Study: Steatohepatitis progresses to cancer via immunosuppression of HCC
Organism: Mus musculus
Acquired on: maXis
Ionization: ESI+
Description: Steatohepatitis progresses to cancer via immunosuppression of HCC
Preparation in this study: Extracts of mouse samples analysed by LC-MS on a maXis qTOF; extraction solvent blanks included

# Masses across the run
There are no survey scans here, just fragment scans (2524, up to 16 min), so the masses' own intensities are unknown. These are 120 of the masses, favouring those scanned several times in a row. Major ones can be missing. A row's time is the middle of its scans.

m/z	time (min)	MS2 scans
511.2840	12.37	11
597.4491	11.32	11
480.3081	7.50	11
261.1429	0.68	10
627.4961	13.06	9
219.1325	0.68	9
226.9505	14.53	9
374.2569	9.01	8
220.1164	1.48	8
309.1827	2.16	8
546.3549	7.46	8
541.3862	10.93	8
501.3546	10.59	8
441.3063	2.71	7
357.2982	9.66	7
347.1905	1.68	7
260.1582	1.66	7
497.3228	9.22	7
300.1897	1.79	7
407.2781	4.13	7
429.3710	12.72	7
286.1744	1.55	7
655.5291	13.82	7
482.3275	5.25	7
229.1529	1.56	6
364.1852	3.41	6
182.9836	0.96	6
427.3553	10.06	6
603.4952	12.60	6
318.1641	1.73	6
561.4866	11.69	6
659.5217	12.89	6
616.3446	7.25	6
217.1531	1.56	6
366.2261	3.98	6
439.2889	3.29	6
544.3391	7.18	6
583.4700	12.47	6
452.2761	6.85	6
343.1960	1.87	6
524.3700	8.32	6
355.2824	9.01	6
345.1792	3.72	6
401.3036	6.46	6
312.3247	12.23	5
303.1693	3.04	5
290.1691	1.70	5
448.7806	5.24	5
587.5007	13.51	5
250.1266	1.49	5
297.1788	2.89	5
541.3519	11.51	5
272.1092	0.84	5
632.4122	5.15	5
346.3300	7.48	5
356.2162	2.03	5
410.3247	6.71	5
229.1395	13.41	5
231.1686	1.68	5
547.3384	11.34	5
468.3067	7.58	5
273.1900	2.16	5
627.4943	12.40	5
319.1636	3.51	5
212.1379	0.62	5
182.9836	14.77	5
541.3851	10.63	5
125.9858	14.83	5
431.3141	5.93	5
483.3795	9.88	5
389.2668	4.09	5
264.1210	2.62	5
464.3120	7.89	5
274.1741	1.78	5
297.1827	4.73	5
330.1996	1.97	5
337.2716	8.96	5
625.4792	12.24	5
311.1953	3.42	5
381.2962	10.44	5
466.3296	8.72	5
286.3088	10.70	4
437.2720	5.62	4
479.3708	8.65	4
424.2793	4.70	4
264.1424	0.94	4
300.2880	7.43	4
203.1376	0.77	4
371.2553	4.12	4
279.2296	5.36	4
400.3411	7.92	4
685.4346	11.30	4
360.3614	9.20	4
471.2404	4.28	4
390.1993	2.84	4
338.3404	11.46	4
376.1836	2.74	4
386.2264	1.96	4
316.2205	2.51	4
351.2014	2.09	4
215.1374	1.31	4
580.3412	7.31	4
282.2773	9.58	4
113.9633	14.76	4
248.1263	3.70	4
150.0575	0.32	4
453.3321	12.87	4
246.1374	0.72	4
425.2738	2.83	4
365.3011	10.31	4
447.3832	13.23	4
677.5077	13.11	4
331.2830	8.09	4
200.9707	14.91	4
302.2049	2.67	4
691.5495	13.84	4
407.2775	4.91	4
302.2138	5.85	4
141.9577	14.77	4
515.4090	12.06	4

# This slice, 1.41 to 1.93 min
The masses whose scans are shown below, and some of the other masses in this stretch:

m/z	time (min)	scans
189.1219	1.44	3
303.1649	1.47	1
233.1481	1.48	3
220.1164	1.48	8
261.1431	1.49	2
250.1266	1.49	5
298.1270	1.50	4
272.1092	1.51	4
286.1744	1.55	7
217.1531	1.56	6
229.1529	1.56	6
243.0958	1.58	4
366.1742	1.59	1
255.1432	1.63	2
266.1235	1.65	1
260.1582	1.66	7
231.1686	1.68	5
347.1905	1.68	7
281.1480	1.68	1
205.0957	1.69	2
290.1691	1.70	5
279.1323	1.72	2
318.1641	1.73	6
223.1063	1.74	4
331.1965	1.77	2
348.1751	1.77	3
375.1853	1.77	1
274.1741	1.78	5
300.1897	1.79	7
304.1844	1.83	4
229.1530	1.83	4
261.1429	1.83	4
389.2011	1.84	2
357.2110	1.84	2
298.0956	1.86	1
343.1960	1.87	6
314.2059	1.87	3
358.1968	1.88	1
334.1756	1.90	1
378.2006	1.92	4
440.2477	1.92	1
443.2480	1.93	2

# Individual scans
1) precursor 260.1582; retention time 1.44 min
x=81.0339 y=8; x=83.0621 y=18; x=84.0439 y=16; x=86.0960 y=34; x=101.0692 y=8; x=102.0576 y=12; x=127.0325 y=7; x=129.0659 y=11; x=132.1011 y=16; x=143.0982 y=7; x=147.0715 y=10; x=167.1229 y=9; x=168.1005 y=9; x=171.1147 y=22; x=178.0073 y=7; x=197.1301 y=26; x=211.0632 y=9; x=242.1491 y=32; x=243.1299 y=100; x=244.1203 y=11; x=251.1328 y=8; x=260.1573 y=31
Tentative composition C11H22N3O4+.

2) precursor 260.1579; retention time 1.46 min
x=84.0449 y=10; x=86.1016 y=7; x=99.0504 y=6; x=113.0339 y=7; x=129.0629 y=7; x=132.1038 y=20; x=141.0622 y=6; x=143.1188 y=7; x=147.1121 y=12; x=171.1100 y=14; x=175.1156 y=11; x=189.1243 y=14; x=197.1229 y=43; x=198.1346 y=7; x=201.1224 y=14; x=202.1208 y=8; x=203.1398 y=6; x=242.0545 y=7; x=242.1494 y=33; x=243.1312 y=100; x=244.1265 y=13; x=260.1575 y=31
Tentative composition C11H22N3O4+. This scan alone may not settle the call. (p = 0.88).
Chance of each structure for C11H18N2O4 [M+NH4]+:
Pyroglutamylleucine, CC(C)CC(NC(=O)C1CCC(=O)N1)C(=O)O (0.16)
something else (0.84)
Peak formulas, by exact mass:
84.0449 C4H6NO+
113.0339 C4H5N2O2+
147.1121 C6H15N2O2+
189.1243 C11H15N3+•
201.1224 C9H17N2O3+ (C2H5NO lost)
242.1494 C11H20N3O3+ (H2O lost)
243.1312 C11H19N2O4+ (NH3 lost)
244.1265 C10H18N3O4+ (CH4 lost)
260.1575 precursor

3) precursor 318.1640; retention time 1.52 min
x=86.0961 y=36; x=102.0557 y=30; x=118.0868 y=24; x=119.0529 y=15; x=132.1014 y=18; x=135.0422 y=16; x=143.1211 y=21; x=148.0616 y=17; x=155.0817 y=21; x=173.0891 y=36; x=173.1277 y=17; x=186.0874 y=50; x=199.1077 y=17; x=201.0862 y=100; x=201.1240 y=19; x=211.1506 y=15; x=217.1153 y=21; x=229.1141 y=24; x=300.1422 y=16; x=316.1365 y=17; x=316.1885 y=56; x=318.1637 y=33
C13H24N3O6+; most likely C13H23N3O6 as [M+H]+. No structure assigned. This scan alone may not settle the call. (p = 0.93).
Peak formulas, by exact mass:
86.0961 C5H12N+
118.0868 C5H12NO2+
132.1014 C6H14NO2+
148.0616 C8H8N2O+•
155.0817 C7H11N2O2+
173.1277 C8H17N2O2+
186.0874 C7H12N3O3+
199.1077 C9H15N2O3+
201.0862 C8H13N2O4+
201.1240 C12H15N3+•
318.1637 precursor

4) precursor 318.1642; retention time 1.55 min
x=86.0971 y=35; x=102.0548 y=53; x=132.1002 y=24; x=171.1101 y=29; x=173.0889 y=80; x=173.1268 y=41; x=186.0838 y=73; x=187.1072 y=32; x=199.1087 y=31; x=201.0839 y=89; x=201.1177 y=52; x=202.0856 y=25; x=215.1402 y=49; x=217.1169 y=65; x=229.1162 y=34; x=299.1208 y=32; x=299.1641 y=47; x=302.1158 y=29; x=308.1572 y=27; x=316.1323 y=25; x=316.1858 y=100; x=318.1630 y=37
Composition C13H24N3O6+; not identified further. This scan alone may not settle the call.

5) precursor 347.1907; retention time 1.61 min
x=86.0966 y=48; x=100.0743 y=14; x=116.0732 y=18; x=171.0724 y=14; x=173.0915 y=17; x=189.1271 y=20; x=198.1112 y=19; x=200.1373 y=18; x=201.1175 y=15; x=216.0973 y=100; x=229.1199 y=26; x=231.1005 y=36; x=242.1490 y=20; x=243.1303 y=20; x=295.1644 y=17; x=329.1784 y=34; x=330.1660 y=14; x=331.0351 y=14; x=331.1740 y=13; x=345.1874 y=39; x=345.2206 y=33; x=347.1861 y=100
Neutral losses: H2O to 329.1784. Low-mass fragments fit 86.0966 C5H12N+.

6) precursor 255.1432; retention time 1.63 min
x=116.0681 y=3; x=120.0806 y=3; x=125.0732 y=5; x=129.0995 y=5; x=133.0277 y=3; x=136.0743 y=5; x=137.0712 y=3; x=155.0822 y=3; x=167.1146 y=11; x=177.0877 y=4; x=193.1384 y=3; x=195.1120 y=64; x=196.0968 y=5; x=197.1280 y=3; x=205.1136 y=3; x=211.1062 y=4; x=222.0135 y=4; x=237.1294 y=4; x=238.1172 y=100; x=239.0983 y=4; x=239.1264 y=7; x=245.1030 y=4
C11H19N4O3+; most likely C11H18N4O3 as [M+H]+. No structure assigned. (p = 0.74).
Chance of each structure for C11H18N4O3 [M+H]+:
NC(=O)NCCCC1NC(=O)C2CCCN2C1=O (in silico) (0.22)
something else (0.78)
Peak formulas, by exact mass:
136.0743 C8H10NO+
195.1120 C10H15N2O2+ (CH4N2O lost)
196.0968 C10H14NO3+ (CH5N3 lost)
238.1172 C11H16N3O3+ (NH3 lost)

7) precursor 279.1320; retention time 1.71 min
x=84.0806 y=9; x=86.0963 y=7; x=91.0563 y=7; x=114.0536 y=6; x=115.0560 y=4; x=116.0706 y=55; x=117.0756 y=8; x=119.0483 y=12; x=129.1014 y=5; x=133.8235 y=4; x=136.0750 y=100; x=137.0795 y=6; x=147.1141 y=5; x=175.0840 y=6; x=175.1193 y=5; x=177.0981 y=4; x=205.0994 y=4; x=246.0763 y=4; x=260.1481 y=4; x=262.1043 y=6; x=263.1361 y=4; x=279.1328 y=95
Formula C14H18N2O4, ion [M+H]+. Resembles tyrosyl-proline (C(=O)(C(N)Cc1ccc(O)cc1)N1CCCC1C(=O)O) but not peak for peak; possibly an isomer.
Peak formulas, by exact mass:
84.0806 C5H10N+
86.0963 C5H12N+
114.0536 C5H8NO2+
116.0706 C5H10NO2+
119.0483 C8H7O+
136.0750 C8H10NO+
262.1043 C14H16NO4+ (NH3 lost)
279.1328 precursor

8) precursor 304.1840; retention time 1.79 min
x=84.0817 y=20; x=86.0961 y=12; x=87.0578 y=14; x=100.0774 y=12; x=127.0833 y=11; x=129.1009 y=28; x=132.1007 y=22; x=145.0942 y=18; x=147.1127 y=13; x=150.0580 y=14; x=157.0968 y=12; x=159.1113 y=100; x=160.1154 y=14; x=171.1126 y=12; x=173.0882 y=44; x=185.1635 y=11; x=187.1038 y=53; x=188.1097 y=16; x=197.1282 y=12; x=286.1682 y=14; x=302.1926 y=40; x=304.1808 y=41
Tentative composition C13H26N3O5+. This scan alone may not settle the call.

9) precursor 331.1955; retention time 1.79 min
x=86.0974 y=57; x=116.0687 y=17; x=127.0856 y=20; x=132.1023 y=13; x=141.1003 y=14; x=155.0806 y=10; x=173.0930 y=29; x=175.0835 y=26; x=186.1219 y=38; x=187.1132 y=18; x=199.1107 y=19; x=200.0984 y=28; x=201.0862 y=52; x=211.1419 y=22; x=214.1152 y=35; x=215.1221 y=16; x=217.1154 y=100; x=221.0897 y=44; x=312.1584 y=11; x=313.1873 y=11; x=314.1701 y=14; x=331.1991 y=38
C14H27N4O5+; most likely C14H26N4O5 as [M+H]+. No structure assigned. (p = 0.95).
Peak formulas, by exact mass:
127.0856 C6H11N2O+
132.1023 C6H14NO2+
155.0806 C7H11N2O2+
173.0930 C10H11N3+•
186.1219 C8H16N3O2+
199.1107 C12H13N3+•
201.0862 C8H13N2O4+
211.1419 C11H19N2O2+
221.0897 C11H13N2O3+
313.1873 C14H25N4O4+ (H2O lost)
314.1701 C14H24N3O5+ (NH3 lost)
331.1991 precursor

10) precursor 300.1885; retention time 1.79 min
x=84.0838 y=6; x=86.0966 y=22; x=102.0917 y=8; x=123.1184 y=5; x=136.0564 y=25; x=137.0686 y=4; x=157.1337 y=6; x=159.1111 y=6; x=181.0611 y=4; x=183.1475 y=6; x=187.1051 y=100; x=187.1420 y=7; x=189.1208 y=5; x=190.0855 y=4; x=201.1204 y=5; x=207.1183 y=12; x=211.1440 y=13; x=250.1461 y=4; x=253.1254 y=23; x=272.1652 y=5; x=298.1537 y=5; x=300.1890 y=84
Tentative composition C14H26N3O4+. This scan alone may not settle the call. Some main peaks are unassigned, so the spectrum may be mixed.

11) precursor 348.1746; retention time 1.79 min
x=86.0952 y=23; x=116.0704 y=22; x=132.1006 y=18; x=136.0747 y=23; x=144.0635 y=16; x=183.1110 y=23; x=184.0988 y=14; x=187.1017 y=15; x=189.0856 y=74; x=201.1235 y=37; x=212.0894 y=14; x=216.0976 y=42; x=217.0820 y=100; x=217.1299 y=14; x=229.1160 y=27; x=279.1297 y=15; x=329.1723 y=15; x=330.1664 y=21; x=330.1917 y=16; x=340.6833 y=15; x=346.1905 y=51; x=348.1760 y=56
Tentative composition C14H26N3O7+. (p = 0.57).
Chance of each structure for C14H25N3O7 [M+H]+:
Ser-Glu-Ile, CCC(C)C(NC(=O)C(CCC(=O)O)NC(=O)C(N)CO)C(=O)O (0.14)
Thr-Asp-Ile, CCC(C)C(NC(=O)C(CC(=O)O)NC(=O)C(N)C(C)O)C(=O)O (0.09)
Ser-Glu-Leu, CC(C)CC(NC(=O)C(CCC(=O)O)NC(=O)C(N)CO)C(=O)O (0.08)
something else (0.69)
Peak formulas, by exact mass:
86.0952 C5H12N+
116.0704 C5H10NO2+
132.1006 C6H14NO2+
136.0747 C8H10NO+
183.1110 C9H15N2O2+
184.0988 C12H12N2+•
189.0856 C7H13N2O4+
201.1235 C9H17N2O3+
212.0894 C10H14NO4+
216.0976 C8H14N3O4+
217.0820 C8H13N2O5+
229.1160 C10H17N2O4+
330.1664 C14H24N3O6+ (H2O lost)
348.1760 precursor

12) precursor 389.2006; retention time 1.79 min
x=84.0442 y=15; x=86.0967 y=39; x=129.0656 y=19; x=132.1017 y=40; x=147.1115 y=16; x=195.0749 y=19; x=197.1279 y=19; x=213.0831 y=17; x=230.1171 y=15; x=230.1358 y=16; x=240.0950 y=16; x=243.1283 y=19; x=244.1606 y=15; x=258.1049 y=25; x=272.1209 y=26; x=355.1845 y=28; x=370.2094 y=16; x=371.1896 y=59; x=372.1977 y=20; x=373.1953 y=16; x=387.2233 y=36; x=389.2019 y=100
Tentative composition C16H29N4O7+. (p = 0.61).
Chance of each structure for C16H28N4O7 [M+H]+:
Gln-Glu-Ile, CCC(C)C(NC(=O)C(CCC(=O)O)NC(=O)C(N)CCC(N)=O)C(=O)O (0.17)
something else (0.83)
Peak formulas, by exact mass:
84.0442 C4H6NO+
86.0967 C5H12N+
129.0656 C5H9N2O2+
132.1017 C6H14NO2+
147.1115 C6H15N2O2+
195.0749 C9H11N2O3+
197.1279 C10H17N2O2+
230.1171 C14H16NO2+
240.0950 C10H14N3O4+
243.1283 C6H19N4O6+
272.1209 C11H18N3O5+
371.1896 C16H27N4O6+ (H2O lost)
372.1977 C16H28N4O6+•
389.2019 precursor

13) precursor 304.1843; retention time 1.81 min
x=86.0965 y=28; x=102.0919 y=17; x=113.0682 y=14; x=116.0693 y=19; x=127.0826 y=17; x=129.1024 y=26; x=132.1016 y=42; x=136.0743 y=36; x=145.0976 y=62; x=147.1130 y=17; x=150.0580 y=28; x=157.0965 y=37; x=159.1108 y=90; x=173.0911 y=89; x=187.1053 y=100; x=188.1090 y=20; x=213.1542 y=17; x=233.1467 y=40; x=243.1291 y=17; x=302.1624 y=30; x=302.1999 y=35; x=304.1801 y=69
Low-mass fragments fit 116.0693 C5H10NO2+, 102.0919 C5H12NO+, 86.0965 C5H12N+.

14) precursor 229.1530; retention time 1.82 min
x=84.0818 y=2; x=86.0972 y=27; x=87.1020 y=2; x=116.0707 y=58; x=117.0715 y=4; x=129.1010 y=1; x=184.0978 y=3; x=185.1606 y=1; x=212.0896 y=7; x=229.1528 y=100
C11H21N2O3+; most likely C11H20N2O3 as [M+H]+. No structure assigned. (p = 0.92). Class: Carboxylic acids and derivatives. This scan alone may not settle the call.
Peak formulas, by exact mass:
116.0707 C5H10NO2+
229.1528 precursor

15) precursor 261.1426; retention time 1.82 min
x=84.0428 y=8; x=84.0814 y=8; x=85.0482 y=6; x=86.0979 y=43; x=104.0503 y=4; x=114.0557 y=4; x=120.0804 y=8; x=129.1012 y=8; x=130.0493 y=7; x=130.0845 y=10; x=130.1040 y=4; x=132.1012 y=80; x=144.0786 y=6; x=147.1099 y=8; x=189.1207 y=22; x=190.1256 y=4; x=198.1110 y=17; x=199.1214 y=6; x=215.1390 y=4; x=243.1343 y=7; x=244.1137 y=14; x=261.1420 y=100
Tentatively gamma-Glutamylleucine, CC(C)CC(NC(=O)CCC(N)C(=O)O)C(=O)O or a related isomer (C11H20N2O5, [M+H]+). (p = 0.52).
Peak formulas, by exact mass:
84.0428 C4H6NO+
84.0814 C5H10N+
120.0804 C8H10N+
129.1012 C6H13N2O+
130.0493 C5H8NO3+
130.0845 C6H12NO2+
132.1012 C6H14NO2+
198.1110 C10H16NO3+ (CH5NO2 lost)
215.1390 C10H19N2O3+ (CH2O2 lost)
243.1343 C11H19N2O4+ (H2O lost)
261.1420 precursor

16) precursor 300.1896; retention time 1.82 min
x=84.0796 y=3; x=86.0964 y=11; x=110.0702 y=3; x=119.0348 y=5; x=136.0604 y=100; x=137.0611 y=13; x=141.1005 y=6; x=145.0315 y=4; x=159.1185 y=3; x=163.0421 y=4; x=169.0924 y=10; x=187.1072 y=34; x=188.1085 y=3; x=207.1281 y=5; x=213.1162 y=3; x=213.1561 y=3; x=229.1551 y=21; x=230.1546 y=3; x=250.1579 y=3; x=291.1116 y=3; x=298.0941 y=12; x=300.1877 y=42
C14H26N3O4+; most likely C14H25N3O4 as [M+H]+. No structure assigned. This scan alone may not settle the call. (p = 0.91).
Chance of each structure for C14H25N3O4 [M+H]+:
Ala-Pro-Ile, CCC(C)C(NC(=O)C1CCCN1C(=O)C(C)N)C(=O)O (0.09)
Ala-Pro-Leu, CC(C)CC(NC(=O)C1CCCN1C(=O)C(C)N)C(=O)O (0.04)
something else (0.87)
Peak formulas, by exact mass:
86.0964 C5H12N+
136.0604 C4H10NO4+
141.1005 C7H13N2O+
187.1072 C8H15N2O3+
229.1551 C11H21N2O3+ (C3H5NO lost)
300.1877 precursor

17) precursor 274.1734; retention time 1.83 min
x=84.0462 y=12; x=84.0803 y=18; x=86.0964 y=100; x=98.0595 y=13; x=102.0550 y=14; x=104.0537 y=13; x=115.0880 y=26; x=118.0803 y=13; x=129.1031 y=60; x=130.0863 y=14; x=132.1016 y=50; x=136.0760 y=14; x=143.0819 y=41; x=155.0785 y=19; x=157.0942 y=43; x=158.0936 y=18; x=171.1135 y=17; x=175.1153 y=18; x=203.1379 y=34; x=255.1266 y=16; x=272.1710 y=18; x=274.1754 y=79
C12H24N3O4+; most likely C12H23N3O4 as [M+H]+. No structure assigned. (p = 0.94).
Peak formulas, by exact mass:
84.0803 C5H10N+
86.0964 C5H12N+
98.0595 C5H8NO+
102.0550 C4H8NO2+
130.0863 C6H12NO2+
132.1016 C6H14NO2+
136.0760 C8H10NO+
143.0819 C6H11N2O2+
203.1379 C9H19N2O3+ (C3H5NO lost)
274.1754 precursor

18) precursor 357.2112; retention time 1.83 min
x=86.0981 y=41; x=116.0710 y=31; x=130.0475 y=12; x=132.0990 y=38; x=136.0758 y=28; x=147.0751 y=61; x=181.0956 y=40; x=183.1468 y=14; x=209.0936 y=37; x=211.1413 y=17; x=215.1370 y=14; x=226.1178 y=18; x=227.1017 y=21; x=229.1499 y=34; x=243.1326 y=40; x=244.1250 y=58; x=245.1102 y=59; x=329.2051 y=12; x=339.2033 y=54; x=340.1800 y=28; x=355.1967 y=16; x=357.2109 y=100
Tentative composition C16H29N4O5+. (p = 0.83).
Peak formulas, by exact mass:
116.0710 C5H10NO2+
136.0758 C8H10NO+
147.0751 C5H11N2O3+
181.0956 C9H13N2O2+
215.1370 C10H19N2O3+
226.1178 C10H16N3O3+
227.1017 C10H15N2O4+
243.1326 C11H19N2O4+
245.1102 C10H17N2O5+
339.2033 C16H27N4O4+ (H2O lost)
357.2109 precursor

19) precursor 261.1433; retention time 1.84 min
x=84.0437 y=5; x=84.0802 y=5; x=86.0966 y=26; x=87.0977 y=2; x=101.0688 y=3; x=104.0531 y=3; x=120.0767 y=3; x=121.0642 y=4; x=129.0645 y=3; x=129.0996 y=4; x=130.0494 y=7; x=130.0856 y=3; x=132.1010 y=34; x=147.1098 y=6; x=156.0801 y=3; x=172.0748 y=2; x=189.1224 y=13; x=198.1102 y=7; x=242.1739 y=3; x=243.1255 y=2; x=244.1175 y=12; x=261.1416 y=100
[M+H]+ of C11H20N2O5; probably gamma-Glutamylleucine, CC(C)CC(NC(=O)CCC(N)C(=O)O)C(=O)O or a near isomer. (p = 0.74). Class: Carboxylic acids and derivatives.
Chance of each structure for C11H20N2O5 [M+H]+:
gamma-Glutamylleucine, CC(C)CC(NC(=O)CCC(N)C(=O)O)C(=O)O (0.17)
gamma-Glu-Ile, CCC(C)C(NC(=O)CCC(N)C(=O)O)C(=O)O (0.17)
something else (0.66)
Peak formulas, by exact mass:
84.0437 C4H6NO+
84.0802 C5H10N+
86.0966 C5H12N+
121.0642 C8H9O+
129.0645 C5H9N2O2+
130.0494 C5H8NO3+
130.0856 C6H12NO2+
132.1010 C6H14NO2+
172.0748 C11H10NO+
189.1224 C8H17N2O3+ (C3H4O2 lost)
198.1102 C10H16NO3+ (CH5NO2 lost)
244.1175 C11H18NO5+ (NH3 lost)
261.1416 precursor

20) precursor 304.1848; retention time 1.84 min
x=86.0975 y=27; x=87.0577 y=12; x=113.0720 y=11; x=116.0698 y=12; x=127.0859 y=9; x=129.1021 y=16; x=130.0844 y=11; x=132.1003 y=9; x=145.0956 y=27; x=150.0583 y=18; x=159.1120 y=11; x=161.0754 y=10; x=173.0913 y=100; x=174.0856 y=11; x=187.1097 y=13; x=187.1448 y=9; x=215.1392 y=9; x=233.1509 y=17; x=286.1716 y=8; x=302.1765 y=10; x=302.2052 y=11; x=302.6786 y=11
Tentative composition C13H26N3O5+. Another ion of the same compound would help confirm this. (p = 0.79).
Peak formulas, by exact mass:
116.0698 C5H10NO2+
127.0859 C6H11N2O+
129.1021 C6H13N2O+
130.0844 C6H12NO2+
132.1003 C6H14NO2+
145.0956 C6H13N2O2+
159.1120 C7H15N2O2+
173.0913 C7H13N2O3+
174.0856 C6H12N3O3+
187.1097 C11H13N3+•
215.1392 C10H19N2O3+ (C3H7NO2 lost)
233.1509 C13H19N3O+•

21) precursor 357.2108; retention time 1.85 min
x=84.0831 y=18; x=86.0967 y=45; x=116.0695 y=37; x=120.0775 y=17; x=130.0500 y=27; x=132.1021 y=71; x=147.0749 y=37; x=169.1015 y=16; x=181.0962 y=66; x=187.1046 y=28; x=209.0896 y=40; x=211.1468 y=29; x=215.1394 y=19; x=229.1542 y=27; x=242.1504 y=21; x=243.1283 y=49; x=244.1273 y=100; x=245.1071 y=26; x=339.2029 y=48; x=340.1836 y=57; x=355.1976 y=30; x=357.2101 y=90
Tentative composition C16H29N4O5+. (p = 0.83).
Peak formulas, by exact mass:
86.0967 C5H12N+
116.0695 C5H10NO2+
130.0500 C5H8NO3+
132.1021 C6H14NO2+
147.0749 C5H11N2O3+
169.1015 C13H13+
181.0962 C9H13N2O2+
209.0896 C10H13N2O3+
215.1394 C10H19N2O3+
229.1542 C11H21N2O3+
244.1273 C10H18N3O4+
339.2029 C16H27N4O4+ (H2O lost)
340.1836 C16H26N3O5+ (NH3 lost)
357.2101 precursor

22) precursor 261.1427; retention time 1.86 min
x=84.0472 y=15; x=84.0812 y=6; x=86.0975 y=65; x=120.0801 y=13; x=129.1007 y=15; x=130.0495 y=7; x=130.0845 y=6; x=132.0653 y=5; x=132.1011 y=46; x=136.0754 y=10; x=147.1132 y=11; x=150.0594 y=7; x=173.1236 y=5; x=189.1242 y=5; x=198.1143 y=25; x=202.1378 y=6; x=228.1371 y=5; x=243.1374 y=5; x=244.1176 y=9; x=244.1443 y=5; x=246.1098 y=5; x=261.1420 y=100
Tentatively gamma-Glutamylleucine, CC(C)CC(NC(=O)CCC(N)C(=O)O)C(=O)O or a related isomer (C11H20N2O5, [M+H]+).

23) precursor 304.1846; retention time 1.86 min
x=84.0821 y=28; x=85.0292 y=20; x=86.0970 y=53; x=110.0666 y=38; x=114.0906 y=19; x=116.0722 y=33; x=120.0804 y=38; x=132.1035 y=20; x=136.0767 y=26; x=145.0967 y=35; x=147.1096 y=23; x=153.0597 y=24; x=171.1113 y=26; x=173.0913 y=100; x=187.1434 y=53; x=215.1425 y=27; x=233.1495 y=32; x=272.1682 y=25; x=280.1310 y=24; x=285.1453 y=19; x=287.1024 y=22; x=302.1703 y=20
Low-mass fragments fit 120.0804 C8H10N+, 86.0970 C5H12N+, 85.0292 C4H5O2+. Ranked ion formulas (unconfirmed): C13H26N3O5+, score 0.09.

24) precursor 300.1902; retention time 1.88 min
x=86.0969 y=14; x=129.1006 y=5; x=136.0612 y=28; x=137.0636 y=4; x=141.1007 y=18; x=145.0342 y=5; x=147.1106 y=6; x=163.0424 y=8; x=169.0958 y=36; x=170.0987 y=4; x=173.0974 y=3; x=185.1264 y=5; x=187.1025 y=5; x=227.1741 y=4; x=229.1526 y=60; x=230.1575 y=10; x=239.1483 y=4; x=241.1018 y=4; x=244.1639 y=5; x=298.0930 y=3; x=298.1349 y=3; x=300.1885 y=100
C14H26N3O4+; most likely C14H25N3O4 as [M+H]+. No structure assigned. This scan alone may not settle the call. (p = 0.92).
Chance of each structure for C14H25N3O4 [M+H]+:
Ala-Pro-Ile, CCC(C)C(NC(=O)C1CCCN1C(=O)C(C)N)C(=O)O (0.09)
Ala-Pro-Leu, CC(C)CC(NC(=O)C1CCCN1C(=O)C(C)N)C(=O)O (0.04)
something else (0.87)
Peak formulas, by exact mass:
86.0969 C5H12N+
129.1006 C6H13N2O+
141.1007 C7H13N2O+
169.0958 C8H13N2O2+
185.1264 C9H17N2O2+
227.1741 C12H23N2O2+ (C2H3NO2 lost)
229.1526 C11H21N2O3+ (C3H5NO lost)
244.1639 C11H22N3O3+ (C3H4O lost)
300.1885 precursor

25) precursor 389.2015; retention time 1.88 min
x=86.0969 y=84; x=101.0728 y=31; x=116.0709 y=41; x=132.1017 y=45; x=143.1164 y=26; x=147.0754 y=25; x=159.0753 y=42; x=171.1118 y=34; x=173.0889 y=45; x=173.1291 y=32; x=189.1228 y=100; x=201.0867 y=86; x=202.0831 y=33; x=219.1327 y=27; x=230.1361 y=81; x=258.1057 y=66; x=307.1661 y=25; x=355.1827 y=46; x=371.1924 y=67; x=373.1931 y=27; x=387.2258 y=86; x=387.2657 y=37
Neutral losses: H2O to 371.1924. Low-mass fragments fit 159.0753 C6H11N2O3+, 147.0754 C5H11N2O3+, 132.1017 C6H14NO2+, 116.0709 C5H10NO2+, 86.0969 C5H12N+.

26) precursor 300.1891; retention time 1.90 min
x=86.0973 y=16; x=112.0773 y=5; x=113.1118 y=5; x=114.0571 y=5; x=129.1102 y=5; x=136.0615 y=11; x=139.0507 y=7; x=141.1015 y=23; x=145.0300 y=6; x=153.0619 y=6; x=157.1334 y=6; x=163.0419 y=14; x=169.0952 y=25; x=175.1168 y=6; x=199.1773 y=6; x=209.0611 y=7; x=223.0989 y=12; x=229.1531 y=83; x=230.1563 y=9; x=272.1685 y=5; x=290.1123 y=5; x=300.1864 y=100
Low-mass fragments fit 157.1334 C8H17N2O+. Ranked ion formulas (unconfirmed): C14H26N3O4+, score 0.16.

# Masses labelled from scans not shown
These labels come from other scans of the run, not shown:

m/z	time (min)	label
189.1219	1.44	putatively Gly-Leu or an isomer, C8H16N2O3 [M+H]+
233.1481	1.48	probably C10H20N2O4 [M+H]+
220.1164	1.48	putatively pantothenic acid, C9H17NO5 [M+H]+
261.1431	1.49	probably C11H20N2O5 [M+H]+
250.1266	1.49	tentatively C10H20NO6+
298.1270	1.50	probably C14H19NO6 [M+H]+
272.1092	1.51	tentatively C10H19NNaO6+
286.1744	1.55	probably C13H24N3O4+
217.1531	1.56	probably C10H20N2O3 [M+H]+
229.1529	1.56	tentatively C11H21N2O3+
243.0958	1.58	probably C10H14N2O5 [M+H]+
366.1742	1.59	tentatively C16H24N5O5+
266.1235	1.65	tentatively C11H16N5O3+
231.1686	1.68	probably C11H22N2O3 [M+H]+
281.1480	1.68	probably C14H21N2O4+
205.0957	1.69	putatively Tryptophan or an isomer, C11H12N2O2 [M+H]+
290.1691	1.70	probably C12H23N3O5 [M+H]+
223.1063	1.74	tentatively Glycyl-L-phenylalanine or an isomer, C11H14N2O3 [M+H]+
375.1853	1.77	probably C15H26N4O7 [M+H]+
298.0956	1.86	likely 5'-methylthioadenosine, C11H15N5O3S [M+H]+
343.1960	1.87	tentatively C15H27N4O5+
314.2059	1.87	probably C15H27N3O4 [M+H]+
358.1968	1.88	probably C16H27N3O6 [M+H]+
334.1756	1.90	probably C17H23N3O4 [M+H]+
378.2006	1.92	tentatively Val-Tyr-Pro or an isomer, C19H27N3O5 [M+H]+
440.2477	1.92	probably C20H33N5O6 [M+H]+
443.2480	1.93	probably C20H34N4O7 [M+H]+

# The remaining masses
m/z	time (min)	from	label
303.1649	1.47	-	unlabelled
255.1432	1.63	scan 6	probably C11H18N4O3 [M+H]+
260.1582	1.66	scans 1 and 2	tentatively C11H22N3O4+
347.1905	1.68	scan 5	unlabelled
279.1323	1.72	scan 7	tentatively tyrosyl-proline or an isomer, C14H18N2O4 [M+H]+
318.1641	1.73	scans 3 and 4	probably C13H23N3O6 [M+H]+
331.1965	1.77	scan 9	probably C14H26N4O5 [M+H]+
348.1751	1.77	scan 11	tentatively C14H26N3O7+
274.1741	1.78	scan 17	probably C12H23N3O4 [M+H]+
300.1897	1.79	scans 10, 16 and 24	probably C14H25N3O4 [M+H]+
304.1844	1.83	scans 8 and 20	tentatively C13H26N3O5+
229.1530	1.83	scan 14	probably C11H20N2O3 [M+H]+
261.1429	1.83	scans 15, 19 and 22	likely gamma-Glutamylleucine or an isomer, C11H20N2O5 [M+H]+
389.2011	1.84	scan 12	tentatively C16H29N4O7+
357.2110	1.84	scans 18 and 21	tentatively C16H29N4O5+